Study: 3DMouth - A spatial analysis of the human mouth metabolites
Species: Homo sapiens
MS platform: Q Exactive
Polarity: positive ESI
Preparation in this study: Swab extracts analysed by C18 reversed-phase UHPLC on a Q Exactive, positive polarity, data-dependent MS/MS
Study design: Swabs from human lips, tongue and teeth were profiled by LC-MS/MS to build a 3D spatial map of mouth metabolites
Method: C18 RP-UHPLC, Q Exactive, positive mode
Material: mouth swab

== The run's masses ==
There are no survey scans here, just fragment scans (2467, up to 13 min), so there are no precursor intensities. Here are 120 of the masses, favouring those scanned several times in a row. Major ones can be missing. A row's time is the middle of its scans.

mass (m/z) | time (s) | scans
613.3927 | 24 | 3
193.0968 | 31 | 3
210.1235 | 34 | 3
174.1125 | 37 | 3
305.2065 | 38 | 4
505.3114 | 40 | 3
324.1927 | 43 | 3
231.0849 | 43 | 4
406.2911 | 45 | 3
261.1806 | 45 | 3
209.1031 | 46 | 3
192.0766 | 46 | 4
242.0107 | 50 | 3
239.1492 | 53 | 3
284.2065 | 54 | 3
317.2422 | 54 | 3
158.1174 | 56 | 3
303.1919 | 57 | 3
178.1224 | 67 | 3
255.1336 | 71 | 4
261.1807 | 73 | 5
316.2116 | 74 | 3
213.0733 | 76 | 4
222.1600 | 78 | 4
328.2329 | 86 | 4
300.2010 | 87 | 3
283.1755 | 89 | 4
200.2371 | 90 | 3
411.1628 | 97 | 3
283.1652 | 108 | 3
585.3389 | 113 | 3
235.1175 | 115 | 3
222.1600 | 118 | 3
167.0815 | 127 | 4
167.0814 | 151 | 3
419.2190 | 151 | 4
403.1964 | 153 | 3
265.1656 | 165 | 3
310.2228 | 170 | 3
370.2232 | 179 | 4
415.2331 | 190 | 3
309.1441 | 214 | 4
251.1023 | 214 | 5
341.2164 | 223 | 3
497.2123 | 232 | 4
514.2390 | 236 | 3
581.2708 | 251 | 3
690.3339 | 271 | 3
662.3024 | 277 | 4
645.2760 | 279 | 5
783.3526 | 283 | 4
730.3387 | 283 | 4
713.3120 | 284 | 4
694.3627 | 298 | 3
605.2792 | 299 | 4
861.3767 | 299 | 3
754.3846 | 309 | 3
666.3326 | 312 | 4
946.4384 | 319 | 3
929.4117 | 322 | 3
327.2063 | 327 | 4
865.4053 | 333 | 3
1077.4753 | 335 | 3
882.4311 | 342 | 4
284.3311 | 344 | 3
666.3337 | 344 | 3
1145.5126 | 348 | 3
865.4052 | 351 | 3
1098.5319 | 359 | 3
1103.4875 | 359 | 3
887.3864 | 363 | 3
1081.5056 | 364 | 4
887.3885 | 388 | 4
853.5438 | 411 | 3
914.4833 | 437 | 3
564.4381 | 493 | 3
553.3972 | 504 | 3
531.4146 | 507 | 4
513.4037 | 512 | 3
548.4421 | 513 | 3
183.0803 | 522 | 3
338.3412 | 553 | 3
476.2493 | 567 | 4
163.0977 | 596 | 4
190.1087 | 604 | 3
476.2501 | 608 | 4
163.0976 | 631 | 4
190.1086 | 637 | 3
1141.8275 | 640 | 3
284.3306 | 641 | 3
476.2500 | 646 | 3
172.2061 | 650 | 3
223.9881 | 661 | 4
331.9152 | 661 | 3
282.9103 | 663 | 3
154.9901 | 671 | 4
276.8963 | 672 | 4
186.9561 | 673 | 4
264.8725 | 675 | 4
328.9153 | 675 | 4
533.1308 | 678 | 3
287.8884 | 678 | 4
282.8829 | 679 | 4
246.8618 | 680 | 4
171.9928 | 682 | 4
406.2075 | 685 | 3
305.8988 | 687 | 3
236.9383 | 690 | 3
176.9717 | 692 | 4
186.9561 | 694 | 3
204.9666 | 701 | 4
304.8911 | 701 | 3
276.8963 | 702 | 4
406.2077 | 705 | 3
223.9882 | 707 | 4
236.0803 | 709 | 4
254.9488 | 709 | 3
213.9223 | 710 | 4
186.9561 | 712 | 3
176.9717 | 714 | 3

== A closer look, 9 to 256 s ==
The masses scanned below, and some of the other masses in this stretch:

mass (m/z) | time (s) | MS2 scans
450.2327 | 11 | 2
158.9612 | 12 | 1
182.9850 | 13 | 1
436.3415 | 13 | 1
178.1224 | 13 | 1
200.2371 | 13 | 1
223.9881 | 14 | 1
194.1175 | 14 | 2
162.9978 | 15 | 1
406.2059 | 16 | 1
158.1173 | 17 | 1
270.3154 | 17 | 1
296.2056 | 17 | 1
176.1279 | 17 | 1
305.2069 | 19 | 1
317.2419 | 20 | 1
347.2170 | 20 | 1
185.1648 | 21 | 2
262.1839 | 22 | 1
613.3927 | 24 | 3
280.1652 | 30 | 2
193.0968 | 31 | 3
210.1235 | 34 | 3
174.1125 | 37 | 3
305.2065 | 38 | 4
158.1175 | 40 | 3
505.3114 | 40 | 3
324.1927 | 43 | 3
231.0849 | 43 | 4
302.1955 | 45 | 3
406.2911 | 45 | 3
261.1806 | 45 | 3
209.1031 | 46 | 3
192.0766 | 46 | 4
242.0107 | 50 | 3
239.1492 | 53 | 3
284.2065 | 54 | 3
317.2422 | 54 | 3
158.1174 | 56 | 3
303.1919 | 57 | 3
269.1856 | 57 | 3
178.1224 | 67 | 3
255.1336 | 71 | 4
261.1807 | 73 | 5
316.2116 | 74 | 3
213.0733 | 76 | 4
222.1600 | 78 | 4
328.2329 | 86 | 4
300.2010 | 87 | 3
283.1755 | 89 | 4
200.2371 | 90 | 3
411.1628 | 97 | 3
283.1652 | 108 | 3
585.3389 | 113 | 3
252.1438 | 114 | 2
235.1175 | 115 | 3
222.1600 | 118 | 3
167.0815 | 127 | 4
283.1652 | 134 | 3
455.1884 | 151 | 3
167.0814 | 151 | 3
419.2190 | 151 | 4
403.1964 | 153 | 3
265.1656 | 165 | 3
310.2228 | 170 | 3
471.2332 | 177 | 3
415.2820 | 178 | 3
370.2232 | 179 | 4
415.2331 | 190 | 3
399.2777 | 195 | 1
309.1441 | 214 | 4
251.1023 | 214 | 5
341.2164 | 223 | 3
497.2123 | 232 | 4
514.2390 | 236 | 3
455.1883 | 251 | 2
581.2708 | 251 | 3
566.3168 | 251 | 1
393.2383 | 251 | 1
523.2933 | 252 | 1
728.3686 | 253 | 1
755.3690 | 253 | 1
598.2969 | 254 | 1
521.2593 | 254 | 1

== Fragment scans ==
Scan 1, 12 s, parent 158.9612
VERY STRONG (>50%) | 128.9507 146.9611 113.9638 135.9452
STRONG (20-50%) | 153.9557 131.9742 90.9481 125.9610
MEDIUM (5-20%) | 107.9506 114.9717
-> Likely inorganic or metal-containing ion.

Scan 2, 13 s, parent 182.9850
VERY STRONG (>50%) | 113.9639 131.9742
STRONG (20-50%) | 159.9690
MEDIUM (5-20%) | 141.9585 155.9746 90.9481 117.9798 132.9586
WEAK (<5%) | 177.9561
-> Likely inorganic or metal-containing ion.

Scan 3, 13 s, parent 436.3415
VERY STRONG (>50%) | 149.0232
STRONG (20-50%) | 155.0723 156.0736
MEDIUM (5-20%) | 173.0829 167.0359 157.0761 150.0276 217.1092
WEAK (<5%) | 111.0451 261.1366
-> Tentative composition C26H46NO4+. Likely class: Benzene and substituted derivatives. A better scan would help confirm this.
Peak formulas, by exact mass: 149.0232 C8H5O3+; 111.0451 C6H7O2+

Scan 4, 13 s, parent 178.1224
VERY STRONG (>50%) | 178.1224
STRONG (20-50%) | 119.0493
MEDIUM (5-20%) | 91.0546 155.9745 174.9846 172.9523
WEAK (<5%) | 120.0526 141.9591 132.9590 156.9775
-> Tentative composition C11H16NO+.
Peak formulas, by exact mass: 178.1224 precursor; 119.0493 C8H7O+ (loss of C3H9N); 91.0546 C7H7+ (loss of C4H9NO)

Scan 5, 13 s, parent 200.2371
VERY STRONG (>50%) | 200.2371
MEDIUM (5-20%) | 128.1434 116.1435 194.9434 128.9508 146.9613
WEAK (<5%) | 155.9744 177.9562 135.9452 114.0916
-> Tentative composition C13H30N+. A better scan would help confirm this.

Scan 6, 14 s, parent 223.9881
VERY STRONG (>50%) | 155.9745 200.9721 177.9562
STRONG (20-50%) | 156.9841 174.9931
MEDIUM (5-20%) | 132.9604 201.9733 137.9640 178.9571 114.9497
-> Likely inorganic or metal-containing ion.

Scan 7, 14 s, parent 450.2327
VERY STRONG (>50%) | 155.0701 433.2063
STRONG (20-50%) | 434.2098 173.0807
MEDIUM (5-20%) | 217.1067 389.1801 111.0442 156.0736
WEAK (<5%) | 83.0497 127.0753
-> Likely 1,4,7,14,17,20-hexaoxacyclohexacosane-8,13,21,26-tetrone, O=C1CCCCC(=O)OCCOCCOC(=O)CCCCC(=O)OCCOCCO1 (C20H32O10, [M+NH4]+). Likely class: Carboxylic acids and derivatives.
Candidates for C20H32O10 [M+NH4]+, with the chance of each: 1,4,7,14,17,20-hexaoxacyclohexacosane-8,13,21,26-tetrone, O=C1CCCCC(=O)OCCOCCOC(=O)CCCCC(=O)OCCOCCO1 74%; something else 26%
Peak formulas, by exact mass: 433.2063 C20H33O10+ (loss of NH3); 389.1801 C18H29O9+ (loss of C2H7NO); 217.1067 C10H17O5+; 111.0442 C6H7O2+; 83.0497 C5H7O+

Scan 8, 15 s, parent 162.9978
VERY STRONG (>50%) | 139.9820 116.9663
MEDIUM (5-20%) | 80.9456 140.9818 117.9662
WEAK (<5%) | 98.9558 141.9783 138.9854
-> Likely inorganic or metal-containing ion.

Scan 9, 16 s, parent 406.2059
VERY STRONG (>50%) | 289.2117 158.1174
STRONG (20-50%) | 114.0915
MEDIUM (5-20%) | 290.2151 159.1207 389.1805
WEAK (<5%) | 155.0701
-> Composition C18H32NO9+; not identified further. A better scan would help confirm this. Some main peaks are unassigned, so the spectrum may be mixed.

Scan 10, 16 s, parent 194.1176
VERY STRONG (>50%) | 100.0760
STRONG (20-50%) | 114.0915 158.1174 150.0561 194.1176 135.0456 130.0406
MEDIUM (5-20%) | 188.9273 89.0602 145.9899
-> C11H16NO2+; most likely C11H15NO2 as [M+H]+. No structure assigned.
Peak formulas, by exact mass: 194.1176 precursor; 150.0561 C8H8NO2+ (loss of C3H8); 135.0456 C8H7O2+ (loss of C3H9N); 130.0406 C9H6O+•; 114.0915 C6H12NO+ (loss of C5H4O); 100.0760 C5H10NO+ (loss of C6H6O)

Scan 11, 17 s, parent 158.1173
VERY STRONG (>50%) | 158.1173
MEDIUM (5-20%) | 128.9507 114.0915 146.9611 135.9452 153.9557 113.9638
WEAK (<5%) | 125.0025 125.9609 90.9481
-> Composition C8H16NO2+; not identified further. A better scan would help confirm this.

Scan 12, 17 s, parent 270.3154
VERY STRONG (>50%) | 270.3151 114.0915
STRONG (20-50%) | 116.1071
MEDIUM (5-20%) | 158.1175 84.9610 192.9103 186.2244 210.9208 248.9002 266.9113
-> Tentative composition C18H40N+. A better scan would help confirm this. Some main peaks are unassigned, so the spectrum may be mixed.

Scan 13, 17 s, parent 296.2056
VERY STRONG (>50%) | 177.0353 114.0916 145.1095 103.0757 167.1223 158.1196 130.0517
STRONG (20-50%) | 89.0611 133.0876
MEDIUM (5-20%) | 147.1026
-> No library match. No confident formula. By mass alone: 147.1026 C7H15O3+, 89.0611 C4H9O2+. Often a marker: 89.0611 (polyethylene glycol unit); isomers are possible.

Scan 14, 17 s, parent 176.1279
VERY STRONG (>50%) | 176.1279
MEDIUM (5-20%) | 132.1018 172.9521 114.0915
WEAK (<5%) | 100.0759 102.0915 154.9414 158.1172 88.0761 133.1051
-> C8H18NO3+; most likely C8H17NO3 as [M+H]+. No structure assigned.
Candidates for C8H18NO3 [M]+, with the chance of each: 2-[4-(2-hydroxyethyl)morpholin-4-ium-4-yl]ethanol, OCC[N+]1(CCO)CCOCC1 10%; something else 90%
Peak formulas, by exact mass: 176.1279 precursor; 158.1172 C8H16NO2+ (loss of H2O); 132.1018 C6H14NO2+ (loss of C2H4O); 114.0915 C6H12NO+ (loss of C2H6O2); 102.0915 C5H12NO+ (loss of C3H6O2); 100.0759 C5H10NO+ (loss of C3H8O2); 88.0761 C4H10NO+ (loss of C4H8O2)

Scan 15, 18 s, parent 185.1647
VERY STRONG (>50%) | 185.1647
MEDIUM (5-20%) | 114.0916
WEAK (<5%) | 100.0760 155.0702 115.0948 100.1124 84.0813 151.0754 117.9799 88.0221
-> Tentative composition C10H21N2O+.
Peak formulas, by exact mass: 185.1647 precursor; 114.0916 C6H12NO+ (loss of C4H9N); 100.1124 C6H14N+ (loss of C4H7NO); 100.0760 C5H10NO+ (loss of C5H11N); 84.0813 C5H10N+

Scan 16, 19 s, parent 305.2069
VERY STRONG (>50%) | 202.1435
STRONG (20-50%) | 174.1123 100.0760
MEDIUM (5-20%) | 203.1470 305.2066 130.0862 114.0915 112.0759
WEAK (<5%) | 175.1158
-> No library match. Formula candidates: C14H29N2O5+ 0.66. Top candidate: [M+H]+ of C14H28N2O5. Assuming C14H29N2O5+: peaks explained: 202.1435 C10H20NO3+, 174.1123 C8H16NO3+, 130.0862 C6H12NO2+, 114.0915 C6H12NO+, 112.0759 C6H10NO+, 100.0760 C5H10NO+.

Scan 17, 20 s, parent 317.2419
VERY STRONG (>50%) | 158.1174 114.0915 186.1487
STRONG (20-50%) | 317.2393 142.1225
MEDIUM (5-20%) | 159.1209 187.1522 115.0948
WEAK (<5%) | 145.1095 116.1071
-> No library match. Formula candidates: C16H33N2O4+ 0.27.

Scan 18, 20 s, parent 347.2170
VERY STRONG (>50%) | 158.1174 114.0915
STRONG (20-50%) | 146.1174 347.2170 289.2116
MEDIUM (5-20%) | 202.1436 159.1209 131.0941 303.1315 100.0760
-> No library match. Formula candidates: C16H31N2O6+ 0.35.

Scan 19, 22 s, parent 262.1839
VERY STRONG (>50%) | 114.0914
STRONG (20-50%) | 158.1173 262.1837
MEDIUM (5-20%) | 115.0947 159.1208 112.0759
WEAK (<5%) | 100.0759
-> Tentative composition C12H25N2O4+. The selected precursor is its M+1 isotope peak.

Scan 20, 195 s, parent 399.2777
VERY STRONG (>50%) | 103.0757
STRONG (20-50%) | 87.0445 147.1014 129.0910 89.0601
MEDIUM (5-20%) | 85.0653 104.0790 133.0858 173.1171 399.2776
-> C18H40NO8+; most likely C18H36O8 as [M+NH4]+. No structure assigned. The selected precursor is its M+1 isotope peak.

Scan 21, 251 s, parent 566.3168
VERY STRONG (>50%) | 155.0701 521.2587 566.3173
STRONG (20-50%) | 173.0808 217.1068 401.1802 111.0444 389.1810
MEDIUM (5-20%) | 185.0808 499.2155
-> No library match. No confident formula. Losses from the precursor: C2H7N to 521.2587.

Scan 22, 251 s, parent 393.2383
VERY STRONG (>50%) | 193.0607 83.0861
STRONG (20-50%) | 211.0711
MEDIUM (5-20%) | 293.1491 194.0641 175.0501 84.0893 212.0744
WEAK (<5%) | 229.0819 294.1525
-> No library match. Formula candidates: C21H33N2O5+ 0.70. Top candidate: [M+H]+ of C21H32N2O5. Assuming C21H33N2O5+: fragment formulas: 293.1491 C15H21N2O4+, 229.0819 C9H13N2O5+, 211.0711 C9H11N2O4+, 193.0607 C9H9N2O3+, 175.0501 C9H7N2O2+, 83.0861 C6H11+.

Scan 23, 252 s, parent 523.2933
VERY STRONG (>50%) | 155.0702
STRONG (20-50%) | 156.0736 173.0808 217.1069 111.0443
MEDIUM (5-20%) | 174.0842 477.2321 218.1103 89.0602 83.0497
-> Tentative composition C23H48NaO9S+. This spectrum alone may not be enough to confirm it.
Candidates for C23H48O9S [M+Na]+, with the chance of each: CCCCCCCCCCCCCOCCOCCOCCOCCOCCOS(=O)(=O)O 39%; something else 61%
Peak formulas, by exact mass: 111.0443 C6H7O2+; 89.0602 C4H9O2+; 83.0497 C5H7O+

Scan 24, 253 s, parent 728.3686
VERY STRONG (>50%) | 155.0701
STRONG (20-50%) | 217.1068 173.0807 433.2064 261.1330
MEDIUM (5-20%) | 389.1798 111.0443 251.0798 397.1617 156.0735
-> Tentative composition C32H58NO17+.
Candidates for C32H54O17 [M+NH4]+, with the chance of each: O=C(CCCCC(=O)OCCOCCOC(=O)CCCCC(=O)OCCOCCOC(=O)CCCCC(=O)OCCOCCO)OCCO (in silico) 19%; something else 81%
Peak formulas, by exact mass: 433.2064 C20H33O10+; 397.1617 C30H21O+; 389.1798 C18H29O9+; 261.1330 C12H21O6+; 251.0798 C12H13NO5+•; 217.1068 C10H17O5+; 111.0443 C6H7O2+

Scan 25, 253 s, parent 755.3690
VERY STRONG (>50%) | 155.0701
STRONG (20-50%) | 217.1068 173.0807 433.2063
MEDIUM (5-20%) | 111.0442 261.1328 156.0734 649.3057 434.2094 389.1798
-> C34H59O18+; most likely C34H58O18 as [M+H]+. No structure assigned.
Peak formulas, by exact mass: 649.3057 C30H49O15+; 433.2063 C20H33O10+; 389.1798 C18H29O9+; 261.1328 C12H21O6+; 217.1068 C10H17O5+; 111.0442 C6H7O2+

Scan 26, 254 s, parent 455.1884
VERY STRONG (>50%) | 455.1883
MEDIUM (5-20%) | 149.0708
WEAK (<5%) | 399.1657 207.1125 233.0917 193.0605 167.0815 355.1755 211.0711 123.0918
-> Composition C20H32NaO10+; not identified further. Another ion of the same compound would help confirm this.

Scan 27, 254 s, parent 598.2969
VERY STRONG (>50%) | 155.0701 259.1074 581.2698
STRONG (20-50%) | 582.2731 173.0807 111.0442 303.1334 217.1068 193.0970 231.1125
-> Tentative composition C28H44N3O11+.
Peak formulas, by exact mass: 581.2698 C28H41N2O11+ (loss of NH3); 303.1334 C16H19N2O4+; 259.1074 C14H15N2O3+; 231.1125 C13H15N2O2+; 217.1068 C10H17O5+; 193.0970 C10H13N2O2+; 111.0442 C6H7O2+

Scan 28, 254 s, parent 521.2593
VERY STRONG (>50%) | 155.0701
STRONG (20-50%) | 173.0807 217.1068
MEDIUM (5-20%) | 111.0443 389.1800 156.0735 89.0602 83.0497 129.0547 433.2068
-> C24H41O12+; most likely C24H40O12 as [M+H]+. No structure assigned. Likely class: Carboxylic acids and derivatives.
Peak formulas, by exact mass: 433.2068 C20H33O10+ (loss of C4H8O2); 389.1800 C18H29O9+; 217.1068 C10H17O5+; 129.0547 C6H9O3+; 111.0443 C6H7O2+; 89.0602 C4H9O2+; 83.0497 C5H7O+

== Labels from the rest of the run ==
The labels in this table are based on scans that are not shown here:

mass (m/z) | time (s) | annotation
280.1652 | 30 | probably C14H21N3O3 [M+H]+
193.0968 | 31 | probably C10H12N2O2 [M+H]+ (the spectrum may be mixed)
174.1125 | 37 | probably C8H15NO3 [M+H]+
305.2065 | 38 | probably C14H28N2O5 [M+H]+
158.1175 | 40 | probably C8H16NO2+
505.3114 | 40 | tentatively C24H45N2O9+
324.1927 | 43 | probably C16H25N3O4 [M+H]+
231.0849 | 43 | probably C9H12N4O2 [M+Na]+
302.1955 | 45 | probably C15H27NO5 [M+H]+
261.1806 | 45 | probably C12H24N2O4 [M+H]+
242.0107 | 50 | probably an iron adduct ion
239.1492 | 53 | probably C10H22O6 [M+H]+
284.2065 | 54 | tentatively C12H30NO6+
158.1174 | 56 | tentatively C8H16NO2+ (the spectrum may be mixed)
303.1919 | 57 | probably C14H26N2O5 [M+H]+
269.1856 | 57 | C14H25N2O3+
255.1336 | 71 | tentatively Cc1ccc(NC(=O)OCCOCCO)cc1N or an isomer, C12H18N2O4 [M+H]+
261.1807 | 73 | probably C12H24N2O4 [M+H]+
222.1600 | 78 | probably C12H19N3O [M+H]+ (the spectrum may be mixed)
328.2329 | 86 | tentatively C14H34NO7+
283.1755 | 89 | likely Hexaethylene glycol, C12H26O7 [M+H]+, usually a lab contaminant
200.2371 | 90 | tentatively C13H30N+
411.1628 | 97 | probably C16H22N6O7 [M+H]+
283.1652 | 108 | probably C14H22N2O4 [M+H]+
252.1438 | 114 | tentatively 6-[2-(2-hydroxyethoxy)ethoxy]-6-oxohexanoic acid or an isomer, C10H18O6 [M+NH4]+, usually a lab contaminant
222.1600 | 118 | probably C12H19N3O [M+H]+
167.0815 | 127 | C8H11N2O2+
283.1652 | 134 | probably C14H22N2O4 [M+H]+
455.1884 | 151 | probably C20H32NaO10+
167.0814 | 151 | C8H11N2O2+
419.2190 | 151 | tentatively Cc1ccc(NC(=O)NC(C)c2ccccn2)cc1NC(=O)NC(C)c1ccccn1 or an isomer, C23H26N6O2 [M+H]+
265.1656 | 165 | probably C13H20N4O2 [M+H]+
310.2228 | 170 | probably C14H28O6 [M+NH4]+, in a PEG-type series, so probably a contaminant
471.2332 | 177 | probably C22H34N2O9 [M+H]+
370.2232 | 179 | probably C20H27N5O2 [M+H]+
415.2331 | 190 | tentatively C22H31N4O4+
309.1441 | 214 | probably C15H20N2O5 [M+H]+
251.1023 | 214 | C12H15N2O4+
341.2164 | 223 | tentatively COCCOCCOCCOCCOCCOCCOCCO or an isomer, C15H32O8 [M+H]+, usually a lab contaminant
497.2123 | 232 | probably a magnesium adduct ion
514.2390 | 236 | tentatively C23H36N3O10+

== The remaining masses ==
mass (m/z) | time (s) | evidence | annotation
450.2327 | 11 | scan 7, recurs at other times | likely 1,4,7,14,17,20-hexaoxacyclohexacosane-8,13,21,26-tetrone, C20H32O10 [M+NH4]+, usually a lab contaminant (perhaps background, or a peak's tail)
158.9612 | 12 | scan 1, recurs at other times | probably an inorganic or metal-containing ion (perhaps background, or a peak's tail)
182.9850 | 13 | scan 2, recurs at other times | probably an inorganic or metal-containing ion (perhaps background, or a peak's tail)
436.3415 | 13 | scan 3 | tentatively C26H46NO4+
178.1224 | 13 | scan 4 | tentatively C11H16NO+
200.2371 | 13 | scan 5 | tentatively C13H30N+
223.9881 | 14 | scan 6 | probably an inorganic or metal-containing ion
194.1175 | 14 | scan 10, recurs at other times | probably C11H15NO2 [M+H]+ (perhaps background, or a peak's tail)
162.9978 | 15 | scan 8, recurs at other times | probably an inorganic or metal-containing ion (perhaps background, or a peak's tail)
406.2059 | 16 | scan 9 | probably C18H32NO9+ (the spectrum may be mixed)
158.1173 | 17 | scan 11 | probably C8H16NO2+
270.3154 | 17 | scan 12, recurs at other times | tentatively C18H40N+ (the spectrum may be mixed) (perhaps background, or a peak's tail)
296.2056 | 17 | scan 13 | unknown
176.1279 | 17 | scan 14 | probably C8H17NO3 [M+H]+
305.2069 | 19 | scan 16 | unknown
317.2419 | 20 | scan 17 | unknown
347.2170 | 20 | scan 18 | unknown
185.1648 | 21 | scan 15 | tentatively C10H21N2O+
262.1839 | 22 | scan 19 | perhaps an isotope peak of C12H25N2O4+
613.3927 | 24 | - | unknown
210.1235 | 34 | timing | probably [M+NH4]+ of the molecule that gives 193.0968 (C10H12N2O2)
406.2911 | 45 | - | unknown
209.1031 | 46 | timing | probably [M+H]+ of the molecule that gives 231.0849 (C9H12N4O2)
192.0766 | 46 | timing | probably [M+H-NH3]+ of the molecule that gives 231.0849 (C9H12N4O2)
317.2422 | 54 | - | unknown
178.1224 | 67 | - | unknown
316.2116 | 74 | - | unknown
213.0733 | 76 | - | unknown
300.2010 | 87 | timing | probably [M+NH4]+ of the molecule that gives 283.1755 (likely Hexaethylene glycol), usually a lab contaminant
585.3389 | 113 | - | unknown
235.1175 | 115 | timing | probably [M+H]+ of the molecule that gives 252.1438 (C10H18O6), usually a lab contaminant
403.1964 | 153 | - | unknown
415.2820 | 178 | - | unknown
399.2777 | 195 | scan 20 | perhaps an isotope peak of C18H40NO8+
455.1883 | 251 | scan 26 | probably C20H32NaO10+
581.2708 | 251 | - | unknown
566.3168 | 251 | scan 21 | unknown
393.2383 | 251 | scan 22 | unknown
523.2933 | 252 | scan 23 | tentatively C23H48NaO9S+
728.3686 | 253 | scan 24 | tentatively C32H58NO17+
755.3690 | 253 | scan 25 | probably C34H58O18 [M+H]+
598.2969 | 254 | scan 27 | tentatively C28H44N3O11+
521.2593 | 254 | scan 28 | probably C24H40O12 [M+H]+

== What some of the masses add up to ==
- At 31 s, 2 masses probably come from one molecule, C10H12N2O2: 193.0968 [M+H]+ and 210.1235 [M+NH4]+.
- At 43 s, 3 masses probably come from one molecule, C9H12N4O2: 231.0849 [M+Na]+, 209.1031 [M+H]+ and 192.0766 [M+H-NH3]+.
- At 89 s, 2 masses probably come from one molecule, likely Hexaethylene glycol (C12H26O7), usually a lab contaminant: 283.1755 [M+H]+ and 300.2010 [M+NH4]+.
- At 114 s, 2 masses probably come from one molecule, tentatively 6-[2-(2-hydroxyethoxy)ethoxy]-6-oxohexanoic acid or an isomer (C10H18O6), usually a lab contaminant: 252.1438 [M+NH4]+ and 235.1175 [M+H]+.